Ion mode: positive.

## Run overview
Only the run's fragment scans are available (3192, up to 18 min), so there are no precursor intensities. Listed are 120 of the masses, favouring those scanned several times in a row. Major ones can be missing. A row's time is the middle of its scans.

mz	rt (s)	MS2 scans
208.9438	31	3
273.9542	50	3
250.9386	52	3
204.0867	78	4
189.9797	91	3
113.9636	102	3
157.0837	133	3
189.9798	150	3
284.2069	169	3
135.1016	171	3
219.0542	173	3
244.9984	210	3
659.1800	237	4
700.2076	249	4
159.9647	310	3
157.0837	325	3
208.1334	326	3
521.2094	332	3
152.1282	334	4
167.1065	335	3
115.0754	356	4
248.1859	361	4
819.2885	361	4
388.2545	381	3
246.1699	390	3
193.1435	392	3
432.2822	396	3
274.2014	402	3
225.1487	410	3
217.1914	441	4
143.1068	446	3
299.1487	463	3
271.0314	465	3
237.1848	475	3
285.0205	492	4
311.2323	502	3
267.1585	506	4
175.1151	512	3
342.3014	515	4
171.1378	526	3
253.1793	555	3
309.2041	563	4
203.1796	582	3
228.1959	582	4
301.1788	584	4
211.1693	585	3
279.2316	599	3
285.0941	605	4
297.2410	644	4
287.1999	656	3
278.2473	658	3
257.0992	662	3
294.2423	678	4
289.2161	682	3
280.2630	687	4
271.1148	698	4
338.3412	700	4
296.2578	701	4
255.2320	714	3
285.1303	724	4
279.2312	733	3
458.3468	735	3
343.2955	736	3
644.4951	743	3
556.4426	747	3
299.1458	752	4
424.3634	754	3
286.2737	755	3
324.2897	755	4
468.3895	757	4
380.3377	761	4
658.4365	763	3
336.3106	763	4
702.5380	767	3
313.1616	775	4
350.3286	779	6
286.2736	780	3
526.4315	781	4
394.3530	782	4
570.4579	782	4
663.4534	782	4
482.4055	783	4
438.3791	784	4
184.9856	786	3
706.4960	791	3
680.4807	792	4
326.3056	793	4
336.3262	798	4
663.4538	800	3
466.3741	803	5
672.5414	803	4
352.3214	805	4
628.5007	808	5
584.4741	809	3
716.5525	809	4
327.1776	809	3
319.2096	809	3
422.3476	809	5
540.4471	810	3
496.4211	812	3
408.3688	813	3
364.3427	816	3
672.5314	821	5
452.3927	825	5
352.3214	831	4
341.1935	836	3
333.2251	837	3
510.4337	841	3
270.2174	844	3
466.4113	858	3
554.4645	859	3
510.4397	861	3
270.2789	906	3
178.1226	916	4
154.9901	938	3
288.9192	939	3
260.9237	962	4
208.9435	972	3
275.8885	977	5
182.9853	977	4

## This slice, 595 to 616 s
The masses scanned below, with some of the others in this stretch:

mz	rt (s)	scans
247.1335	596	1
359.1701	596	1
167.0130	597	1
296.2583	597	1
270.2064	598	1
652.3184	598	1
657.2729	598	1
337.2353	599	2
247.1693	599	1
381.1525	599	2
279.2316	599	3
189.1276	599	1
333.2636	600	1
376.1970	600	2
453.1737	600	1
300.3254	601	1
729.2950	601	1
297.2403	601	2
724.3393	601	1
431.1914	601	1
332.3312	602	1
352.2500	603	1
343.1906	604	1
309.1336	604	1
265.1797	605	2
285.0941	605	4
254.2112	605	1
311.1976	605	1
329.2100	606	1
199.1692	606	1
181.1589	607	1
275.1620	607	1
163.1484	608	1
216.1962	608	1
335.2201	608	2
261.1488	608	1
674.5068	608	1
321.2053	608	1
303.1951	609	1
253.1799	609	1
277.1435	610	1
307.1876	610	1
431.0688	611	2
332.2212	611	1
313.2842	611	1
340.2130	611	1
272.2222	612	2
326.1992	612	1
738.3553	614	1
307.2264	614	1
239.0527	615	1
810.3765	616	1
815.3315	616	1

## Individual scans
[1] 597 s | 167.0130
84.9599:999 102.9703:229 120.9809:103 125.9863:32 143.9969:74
Reads as inorganic or metal-containing ion. (p = 0.80)

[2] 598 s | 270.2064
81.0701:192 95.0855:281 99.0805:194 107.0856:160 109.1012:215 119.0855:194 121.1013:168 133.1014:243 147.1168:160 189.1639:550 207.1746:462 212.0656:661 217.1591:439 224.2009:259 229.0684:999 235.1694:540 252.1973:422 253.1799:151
The ion is C15H28NO3+. (p = 1.00).
Peaks:
- 81.0701 = C6H9+
- 95.0855 = C7H11+
- 99.0805 = C6H11O+
- 107.0856 = C8H11+
- 109.1012 = C8H13+
- 119.0855 = C9H11+
- 121.1013 = C9H13+
- 133.1014 = C10H13+
- 147.1168 = C11H15+
- 189.1639 = C14H21+
- 207.1746 = C14H23O+
- 217.1591 = C15H21O+
- 224.2009 = C14H26NO+
- 235.1694 = C15H23O2+
- 252.1973 = C15H26NO2+
- 253.1799 = C15H25O3+

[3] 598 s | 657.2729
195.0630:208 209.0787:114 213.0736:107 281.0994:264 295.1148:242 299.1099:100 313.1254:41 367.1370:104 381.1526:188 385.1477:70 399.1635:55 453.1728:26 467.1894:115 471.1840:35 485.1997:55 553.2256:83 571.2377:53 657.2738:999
C29H46NaO15+; most likely C29H46O15 as [M+Na]+. No structure assigned. (p = 0.98). Class: Carboxylic acids and derivatives.
Possible structures for C29H46O15 [M+Na]+ (probability):
- COC(=O)CC(C)OC(=O)CC(C)OC(=O)CC(C)OC(=O)CC(C)OC(=O)CC(C)OC(=O)CC(C)OC(=O)CC(C)O (in silico), p=0.18
- not listed, p=0.82
Peaks:
- 195.0630 = C8H12NaO4+
- 209.0787 = C9H14NaO4+
- 213.0736 = C8H14NaO5+
- 281.0994 = C12H18NaO6+
- 295.1148 = C13H20NaO6+
- 299.1099 = C12H20NaO7+
- 313.1254 = C13H22NaO7+
- 453.1728 = C20H30NaO10+
- 657.2738 = C29H46NaO15+ (precursor)

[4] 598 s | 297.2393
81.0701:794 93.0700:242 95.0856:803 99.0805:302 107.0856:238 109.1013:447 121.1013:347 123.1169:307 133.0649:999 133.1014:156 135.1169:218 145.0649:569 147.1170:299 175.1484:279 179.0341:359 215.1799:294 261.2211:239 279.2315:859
Fragments with one fitting formula: 95.0856 C7H11+, 93.0700 C7H9+, 81.0701 C6H9+.

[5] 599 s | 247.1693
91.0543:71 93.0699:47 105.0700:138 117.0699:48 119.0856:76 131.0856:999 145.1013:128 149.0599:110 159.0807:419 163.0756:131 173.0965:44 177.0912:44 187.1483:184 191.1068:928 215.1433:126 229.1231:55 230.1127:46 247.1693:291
The ion is C16H23O2+. (p = 1.00).
Peaks:
- 91.0543 = C7H7+
- 93.0699 = C7H9+
- 105.0700 = C8H9+
- 117.0699 = C9H9+
- 119.0856 = C9H11+
- 131.0856 = C10H11+
- 145.1013 = C11H13+
- 149.0599 = C9H9O2+
- 159.0807 = C11H11O+
- 163.0756 = C10H11O2+
- 173.0965 = C12H13O+
- 177.0912 = C11H13O2+
- 187.1483 = C14H19+
- 191.1068 = C12H15O2+
- 215.1433 = C15H19O+
- 247.1693 = C16H23O2+ (precursor)

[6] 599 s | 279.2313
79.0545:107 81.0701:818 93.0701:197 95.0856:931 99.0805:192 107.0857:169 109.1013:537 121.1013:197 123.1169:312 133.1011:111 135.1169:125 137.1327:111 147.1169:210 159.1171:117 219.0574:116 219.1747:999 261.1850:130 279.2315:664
The ion is C18H31O2+. (p = 1.00). Class: Fatty Acyls.
Peaks:
- 79.0545 = C6H7+
- 81.0701 = C6H9+
- 93.0701 = C7H9+
- 95.0856 = C7H11+
- 99.0805 = C6H11O+
- 107.0857 = C8H11+
- 109.1013 = C8H13+
- 121.1013 = C9H13+
- 123.1169 = C9H15+
- 133.1011 = C10H13+
- 135.1169 = C10H15+
- 137.1327 = C10H17+
- 147.1169 = C11H15+
- 219.1747 = C15H23O+
- 279.2315 = C18H31O2+ (precursor)

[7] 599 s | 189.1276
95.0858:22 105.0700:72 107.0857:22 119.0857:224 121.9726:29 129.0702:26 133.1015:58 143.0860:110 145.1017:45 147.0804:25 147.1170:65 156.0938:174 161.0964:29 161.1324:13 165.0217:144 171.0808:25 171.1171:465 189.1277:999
The ion is C13H17O+. (p = 1.00).
Peaks:
- 95.0858 = C7H11+
- 105.0700 = C8H9+
- 107.0857 = C8H11+
- 119.0857 = C9H11+
- 129.0702 = C10H9+
- 133.1015 = C10H13+
- 143.0860 = C11H11+
- 145.1017 = C11H13+
- 147.0804 = C10H11O+
- 147.1170 = C11H15+
- 156.0938 = C12H12+•
- 161.0964 = C11H13O+
- 171.1171 = C13H15+
- 189.1277 = C13H17O+ (precursor)

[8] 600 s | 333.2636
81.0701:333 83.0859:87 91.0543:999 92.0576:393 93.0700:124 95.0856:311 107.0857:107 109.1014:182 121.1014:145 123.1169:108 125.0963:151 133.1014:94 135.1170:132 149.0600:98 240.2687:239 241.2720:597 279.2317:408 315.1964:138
C18H37O5+; most likely C18H36O5 as [M+H]+. No structure assigned. (p = 0.94).
Peaks:
- 81.0701 = C6H9+
- 83.0859 = C6H11+
- 91.0543 = C7H7+
- 93.0700 = C7H9+
- 95.0856 = C7H11+
- 107.0857 = C8H11+
- 109.1014 = C8H13+
- 121.1014 = C9H13+
- 123.1169 = C9H15+
- 125.0963 = C8H13O+
- 133.1014 = C10H13+
- 135.1170 = C10H15+
- 279.2317 = C18H31O2+

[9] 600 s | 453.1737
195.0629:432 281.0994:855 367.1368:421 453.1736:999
Tentatively CC1CC(=O)OC(C)CC(=O)OC(C)CC(=O)OC(C)CC(=O)OC(C)CC(=O)O1 (C20H30O10, [M+Na]+). (p = 0.51). Class: Carboxylic acids and derivatives.
Possible structures for C20H30O10 [M+Na]+ (probability):
- CC1CC(=O)OC(C)CC(=O)OC(C)CC(=O)OC(C)CC(=O)OC(C)CC(=O)O1, p=0.51
- CCC1OC(=O)C(CC)OC(=O)C(CC)OC(=O)C(CC)OC(=O)C(CC)OC1=O, p=0.04
- not listed, p=0.45
Peaks:
- 195.0629 = C8H12NaO4+
- 281.0994 = C12H18NaO6+
- 453.1736 = C20H30NaO10+ (precursor)

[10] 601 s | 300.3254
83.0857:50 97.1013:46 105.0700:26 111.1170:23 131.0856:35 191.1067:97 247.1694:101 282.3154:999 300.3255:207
C19H42NO+; most likely C19H41NO as [M+H]+. No structure assigned. (p = 0.93).
Possible structures for C19H41NO [M+H]+ (probability):
- 1-aminononadecan-2-ol, CCCCCCCCCCCCCCCCCC(O)CN, p=0.11
- not listed, p=0.89
Peaks:
- 83.0857 = C6H11+
- 97.1013 = C7H13+
- 282.3154 = C19H40N+
- 300.3255 = C19H42NO+ (precursor)

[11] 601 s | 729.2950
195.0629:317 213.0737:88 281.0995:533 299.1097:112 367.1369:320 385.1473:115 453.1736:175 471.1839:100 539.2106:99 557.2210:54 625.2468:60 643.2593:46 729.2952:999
C32H50NaO17+; most likely C32H50O17 as [M+Na]+. No structure assigned. (p = 1.00). Class: Carboxylic acids and derivatives.
Possible structures for C32H50O17 [M+Na]+ (probability):
- CC(O)CC(=O)OC(C)CC(=O)OC(C)CC(=O)OC(C)CC(=O)OC(C)CC(=O)OC(C)CC(=O)OC(C)CC(=O)OC(C)CC(=O)O (in silico), p=0.23
- not listed, p=0.77
Peaks:
- 195.0629 = C8H12NaO4+
- 213.0737 = C8H14NaO5+
- 281.0995 = C12H18NaO6+
- 299.1097 = C12H20NaO7+
- 729.2952 = C32H50NaO17+ (precursor)

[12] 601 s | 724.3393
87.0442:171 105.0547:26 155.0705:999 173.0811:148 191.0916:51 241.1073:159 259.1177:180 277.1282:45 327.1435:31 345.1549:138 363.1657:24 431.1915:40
Appears at about the same time as scan 11, and together they fit one molecule, C32H50O17, as [M+Na]+ there and [M+NH4]+ here. So this ion is probably C32H54NO17+.
Possible structures for C32H50O17 [M+NH4]+ (probability):
- CC(O)CC(=O)OC(C)CC(=O)OC(C)CC(=O)OC(C)CC(=O)OC(C)CC(=O)OC(C)CC(=O)OC(C)CC(=O)OC(C)CC(=O)O (in silico), p=0.24
- not listed, p=0.76
Peaks:
- 87.0442 = C4H7O2+
- 155.0705 = C8H11O3+
- 173.0811 = C8H13O4+
- 191.0916 = C8H15O5+
- 241.1073 = C12H17O5+
- 259.1177 = C12H19O6+
- 277.1282 = C12H21O7+
- 345.1549 = C16H25O8+
- 431.1915 = C20H31O10+

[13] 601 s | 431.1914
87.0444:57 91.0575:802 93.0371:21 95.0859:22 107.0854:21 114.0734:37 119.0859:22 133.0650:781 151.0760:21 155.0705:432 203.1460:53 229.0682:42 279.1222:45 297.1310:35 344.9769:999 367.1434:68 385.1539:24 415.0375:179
Appears at about the same time as scan 9, and the two masses fit one molecule, C20H30O10, as [M+Na]+ there and [M+H]+ here. That would make the ion C20H31O10+.

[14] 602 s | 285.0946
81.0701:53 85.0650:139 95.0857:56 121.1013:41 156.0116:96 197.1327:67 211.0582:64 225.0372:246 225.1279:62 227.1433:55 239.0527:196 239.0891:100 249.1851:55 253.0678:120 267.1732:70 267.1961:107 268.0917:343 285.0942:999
Reads as metal adduct ion. (p = 0.55)

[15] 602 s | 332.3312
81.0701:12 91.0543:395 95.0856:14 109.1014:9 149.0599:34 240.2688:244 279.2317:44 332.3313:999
The ion is C23H42N+. (p = 1.00). Class: Benzene and substituted derivatives.
Peaks:
- 91.0543 = C7H7+
- 240.2688 = C16H34N+
- 332.3313 = C23H42N+ (precursor)

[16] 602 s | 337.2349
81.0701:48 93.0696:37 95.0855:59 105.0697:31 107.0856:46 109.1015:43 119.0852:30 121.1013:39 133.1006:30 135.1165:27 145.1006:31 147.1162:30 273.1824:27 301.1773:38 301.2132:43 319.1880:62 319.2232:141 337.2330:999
C18H34NaO4+; most likely C18H34O4 as [M+Na]+. No structure assigned. (p = 0.76).
Peaks:
- 81.0701 = C6H9+
- 93.0696 = C7H9+
- 95.0855 = C7H11+
- 105.0697 = C8H9+
- 107.0856 = C8H11+
- 109.1015 = C8H13+
- 119.0852 = C9H11+
- 121.1013 = C9H13+
- 133.1006 = C10H13+
- 135.1165 = C10H15+
- 145.1006 = C11H13+
- 147.1162 = C11H15+
- 319.2232 = C18H32NaO3+
- 337.2330 = C18H34NaO4+ (precursor)

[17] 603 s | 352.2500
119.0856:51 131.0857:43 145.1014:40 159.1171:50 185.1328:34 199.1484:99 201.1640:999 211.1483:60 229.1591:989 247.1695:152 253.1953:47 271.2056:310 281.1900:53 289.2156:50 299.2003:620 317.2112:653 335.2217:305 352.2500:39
C20H34NO4+; most likely C20H30O4 as [M+NH4]+. No structure assigned. (p = 0.98).
Peaks:
- 119.0856 = C9H11+
- 131.0857 = C10H11+
- 159.1171 = C12H15+
- 201.1640 = C15H21+
- 247.1695 = C16H23O2+
- 253.1953 = C19H25+
- 271.2056 = C19H27O+
- 281.1900 = C20H25O+
- 289.2156 = C19H29O2+
- 299.2003 = C20H27O2+
- 317.2112 = C20H29O3+
- 335.2217 = C20H31O4+
- 352.2500 = C20H34NO4+ (precursor)

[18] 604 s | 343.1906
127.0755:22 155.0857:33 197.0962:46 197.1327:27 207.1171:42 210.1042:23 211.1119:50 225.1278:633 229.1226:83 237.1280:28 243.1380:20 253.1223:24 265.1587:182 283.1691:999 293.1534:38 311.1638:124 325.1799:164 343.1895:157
The ion is C21H27O4+. (p = 1.00). Class: Prenol lipids.
Peaks:
- 197.0962 = C14H13O+
- 207.1171 = C16H15+
- 211.1119 = C15H15O+
- 225.1278 = C16H17O+
- 229.1226 = C15H17O2+
- 265.1587 = C19H21O+
- 283.1691 = C19H23O2+
- 311.1638 = C20H23O3+
- 325.1799 = C21H25O3+
- 343.1895 = C21H27O4+ (precursor)

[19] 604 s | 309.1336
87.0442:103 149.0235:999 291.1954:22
C16H21O6+; most likely C16H20O6 as [M+H]+. No structure assigned. (p = 0.87).
Peaks:
- 87.0442 = C4H7O2+
- 149.0235 = C8H5O3+

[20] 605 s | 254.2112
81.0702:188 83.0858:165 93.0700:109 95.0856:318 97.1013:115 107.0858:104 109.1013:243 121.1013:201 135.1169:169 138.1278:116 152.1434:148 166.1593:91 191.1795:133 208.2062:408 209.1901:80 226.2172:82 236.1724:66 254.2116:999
The ion is C15H28NO2+. (p = 0.99).
Peaks:
- 81.0702 = C6H9+
- 83.0858 = C6H11+
- 93.0700 = C7H9+
- 95.0856 = C7H11+
- 97.1013 = C7H13+
- 107.0858 = C8H11+
- 109.1013 = C8H13+
- 121.1013 = C9H13+
- 135.1169 = C10H15+
- 138.1278 = C9H16N+
- 152.1434 = C10H18N+
- 166.1593 = C11H20N+
- 191.1795 = C14H23+
- 208.2062 = C14H26N+
- 209.1901 = C14H25O+
- 226.2172 = C14H28NO+
- 254.2116 = C15H28NO2+ (precursor)

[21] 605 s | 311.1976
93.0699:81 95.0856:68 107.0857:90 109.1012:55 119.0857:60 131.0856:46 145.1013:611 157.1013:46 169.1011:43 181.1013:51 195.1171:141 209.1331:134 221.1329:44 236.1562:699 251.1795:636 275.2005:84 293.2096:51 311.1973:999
Fragments with one fitting formula: 157.1013 C12H13+, 145.1013 C11H13+, 131.0856 C10H11+, 119.0857 C9H11+, 109.1012 C8H13+, 107.0857 C8H11+, 95.0856 C7H11+, 93.0699 C7H9+.

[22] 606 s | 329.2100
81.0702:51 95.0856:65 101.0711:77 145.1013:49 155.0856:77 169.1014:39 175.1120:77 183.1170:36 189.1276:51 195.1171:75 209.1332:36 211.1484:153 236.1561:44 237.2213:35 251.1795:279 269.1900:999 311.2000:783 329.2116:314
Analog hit: 9-hydroxy-7-(2-hydroxypropan-2-yl)-1,4a-dimethyl-2,3,4,9,10,10a-hexahydrophenanthrene-1-carboxylic acid | CC(C)(O)c1ccc2c(c1)C(O)CC1C(C)(C(=O)O)CCCC21C | [M+H-H2O]+ | delta +14.0157 | +CH2. Ion formula C21H29O3+. Reads as one more CH2 (methylated form or homolog). The scaffold is a hypothesis.
Peaks:
- 95.0856 = C7H11+
- 145.1013 = C11H13+
- 155.0856 = C12H11+
- 169.1014 = C13H13+
- 175.1120 = C12H15O+
- 183.1170 = C14H15+
- 189.1276 = C13H17O+
- 195.1171 = C15H15+
- 209.1332 = C16H17+
- 211.1484 = C16H19+
- 251.1795 = C19H23+
- 269.1900 = C19H25O+
- 311.2000 = C21H27O2+
- 329.2116 = C21H29O3+ (precursor)

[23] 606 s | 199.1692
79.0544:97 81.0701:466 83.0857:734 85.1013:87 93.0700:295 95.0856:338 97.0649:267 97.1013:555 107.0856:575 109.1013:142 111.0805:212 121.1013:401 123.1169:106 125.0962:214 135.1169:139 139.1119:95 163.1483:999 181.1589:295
Tentatively 5-Dodecanolide, CCCCCCCC1CCCC(=O)O1 (C12H22O2, [M+H]+). (p = 0.70). Class: Lactones.
Possible structures for C12H22O2 [M+H]+ (probability):
- 5-Dodecanolide, CCCCCCCC1CCCC(=O)O1, p=0.70
- gamma-Dodecalactone, CCCCCCCCC1CCC(=O)O1, p=0.05
- 7-Hexyloxepan-2-one, CCCCCCC1CCCCC(=O)O1, p=0.05
- not listed, p=0.20
Peaks:
- 79.0544 = C6H7+
- 81.0701 = C6H9+
- 83.0857 = C6H11+
- 85.1013 = C6H13+
- 93.0700 = C7H9+
- 95.0856 = C7H11+
- 97.0649 = C6H9O+
- 97.1013 = C7H13+
- 107.0856 = C8H11+
- 109.1013 = C8H13+
- 111.0805 = C7H11O+
- 121.1013 = C9H13+
- 123.1169 = C9H15+
- 125.0962 = C8H13O+
- 135.1169 = C10H15+
- 139.1119 = C9H15O+
- 163.1483 = C12H19+
- 181.1589 = C12H21O+

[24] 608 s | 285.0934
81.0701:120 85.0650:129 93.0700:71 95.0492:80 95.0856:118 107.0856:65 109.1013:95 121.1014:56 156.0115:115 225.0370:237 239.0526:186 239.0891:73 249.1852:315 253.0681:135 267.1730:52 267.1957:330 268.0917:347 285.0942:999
Reads as metal adduct ion. (p = 0.55)

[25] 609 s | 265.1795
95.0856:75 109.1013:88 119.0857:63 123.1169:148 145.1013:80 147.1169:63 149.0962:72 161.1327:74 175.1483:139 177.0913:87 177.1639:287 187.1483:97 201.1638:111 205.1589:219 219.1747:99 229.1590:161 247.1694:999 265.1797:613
The ion is C16H25O3+. (p = 1.00).
Peaks:
- 95.0856 = C7H11+
- 109.1013 = C8H13+
- 119.0857 = C9H11+
- 123.1169 = C9H15+
- 145.1013 = C11H13+
- 147.1169 = C11H15+
- 149.0962 = C10H13O+
- 161.1327 = C12H17+
- 175.1483 = C13H19+
- 177.0913 = C11H13O2+
- 177.1639 = C13H21+
- 187.1483 = C14H19+
- 201.1638 = C15H21+
- 205.1589 = C14H21O+
- 219.1747 = C15H23O+
- 229.1590 = C16H21O+
- 247.1694 = C16H23O2+
- 265.1797 = C16H25O3+ (precursor)

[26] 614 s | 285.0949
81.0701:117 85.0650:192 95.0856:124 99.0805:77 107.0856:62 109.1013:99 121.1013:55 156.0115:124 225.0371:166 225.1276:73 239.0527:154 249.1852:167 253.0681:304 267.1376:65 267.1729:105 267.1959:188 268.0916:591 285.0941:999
Formula candidates: C17H17O2S+, score 0.37. Precursor loses CH4O to 253.0681, C2H6O to 239.0527. Fragments with one fitting formula: 121.1013 C9H13+, 107.0856 C8H11+, 95.0856 C7H11+, 85.0650 C5H9O+, 81.0701 C6H9+.

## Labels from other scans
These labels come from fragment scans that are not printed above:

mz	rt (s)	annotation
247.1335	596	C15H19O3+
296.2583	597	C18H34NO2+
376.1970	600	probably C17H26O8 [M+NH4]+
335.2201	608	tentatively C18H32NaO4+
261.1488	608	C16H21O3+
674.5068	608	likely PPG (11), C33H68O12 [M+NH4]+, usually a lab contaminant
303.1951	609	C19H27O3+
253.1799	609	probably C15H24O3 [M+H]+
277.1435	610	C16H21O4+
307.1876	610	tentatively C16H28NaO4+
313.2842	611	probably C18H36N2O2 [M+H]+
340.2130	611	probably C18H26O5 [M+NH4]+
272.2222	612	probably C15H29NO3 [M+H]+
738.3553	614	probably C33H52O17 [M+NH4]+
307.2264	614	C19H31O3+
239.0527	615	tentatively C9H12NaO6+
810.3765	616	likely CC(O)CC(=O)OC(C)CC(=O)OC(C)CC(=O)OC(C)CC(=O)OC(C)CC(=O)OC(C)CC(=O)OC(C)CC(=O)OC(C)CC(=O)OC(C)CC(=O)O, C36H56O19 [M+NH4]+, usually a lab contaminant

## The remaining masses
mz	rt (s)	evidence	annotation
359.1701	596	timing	probably [M+H]+ of the molecule that gives 376.1970 (C17H26O8)
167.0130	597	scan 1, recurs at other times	probably an inorganic or metal-containing ion (perhaps background, or a peak's tail)
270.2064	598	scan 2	C15H28NO3+
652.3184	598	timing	probably [M+NH4]+ of the molecule that gives 657.2729 (C29H46O15)
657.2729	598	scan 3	probably C29H46O15 [M+Na]+
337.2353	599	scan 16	probably C18H34O4 [M+Na]+
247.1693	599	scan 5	C16H23O2+
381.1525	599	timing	probably [M+Na]+ of the molecule that gives 376.1970 (C17H26O8)
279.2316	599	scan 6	C18H31O2+
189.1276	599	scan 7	C13H17O+
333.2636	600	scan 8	probably C18H36O5 [M+H]+
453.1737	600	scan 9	tentatively CC1CC(=O)OC(C)CC(=O)OC(C)CC(=O)OC(C)CC(=O)OC(C)CC(=O)O1, C20H30O10 [M+Na]+, usually a lab contaminant
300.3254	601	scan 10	probably C19H41NO [M+H]+
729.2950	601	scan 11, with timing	probably [M+Na]+ of the molecule that gives 724.3393 (C32H50O17)
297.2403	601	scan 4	unassigned
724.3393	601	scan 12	probably C32H50O17 [M+NH4]+
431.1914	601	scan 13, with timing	probably [M+H]+ of the molecule that gives 453.1737 (C20H30O10), usually a lab contaminant
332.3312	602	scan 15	C23H42N+
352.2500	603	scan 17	probably C20H30O4 [M+NH4]+
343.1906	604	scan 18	C21H27O4+
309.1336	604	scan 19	probably C16H20O6 [M+H]+
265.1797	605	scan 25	C16H25O3+
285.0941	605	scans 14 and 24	probably a metal adduct ion
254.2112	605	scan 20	C15H28NO2+
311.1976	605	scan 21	unassigned
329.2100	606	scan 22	C21H29O3+
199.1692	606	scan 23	tentatively 5-Dodecanolide, C12H22O2 [M+H]+
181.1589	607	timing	probably [M+H-H2O]+ of the molecule that gives 199.1692 (tentatively 5-Dodecanolide)
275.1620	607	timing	probably [M+Na]+ of the molecule that gives 253.1799 (C15H24O3)
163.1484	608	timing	probably [M+H-2H2O]+ of the molecule that gives 199.1692 (tentatively 5-Dodecanolide)
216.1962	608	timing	probably [M+NH4]+ of the molecule that gives 199.1692 (tentatively 5-Dodecanolide)
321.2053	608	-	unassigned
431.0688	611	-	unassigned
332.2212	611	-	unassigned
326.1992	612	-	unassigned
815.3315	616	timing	probably [M+Na]+ of the molecule that gives 810.3765 (C36H56O19), usually a lab contaminant

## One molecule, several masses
- At 598 s, 2 masses probably come from one molecule, C29H46O15: 657.2729 [M+Na]+ and 652.3184 [M+NH4]+.
- At 600 s, 3 masses probably come from one molecule, C17H26O8: 376.1970 [M+NH4]+, 359.1701 [M+H]+ and 381.1525 [M+Na]+.
- At 600 s, 2 masses probably come from one molecule, tentatively CC1CC(=O)OC(C)CC(=O)OC(C)CC(=O)OC(C)CC(=O)OC(C)CC(=O)O1 (C20H30O10), usually a lab contaminant: 453.1737 [M+Na]+ and 431.1914 [M+H]+.
- At 601 s, 2 masses probably come from one molecule, C32H50O17: 724.3393 [M+NH4]+ and 729.2950 [M+Na]+.
- At 606 s, 4 masses probably come from one molecule, tentatively 5-Dodecanolide (C12H22O2): 199.1692 [M+H]+, 216.1962 [M+NH4]+, 181.1589 [M+H-H2O]+ and 163.1484 [M+H-2H2O]+.
- At 609 s, 2 masses probably come from one molecule, C15H24O3: 253.1799 [M+H]+ and 275.1620 [M+Na]+.
- At 616 s, 2 masses probably come from one molecule, likely CC(O)CC(=O)OC(C)CC(=O)OC(C)CC(=O)OC(C)CC(=O)OC(C)CC(=O)OC(C)CC(=O)OC(C)CC(=O)OC(C)CC(=O)OC(C)CC(=O)O (C36H56O19), usually a lab contaminant: 810.3765 [M+NH4]+ and 815.3315 [M+Na]+.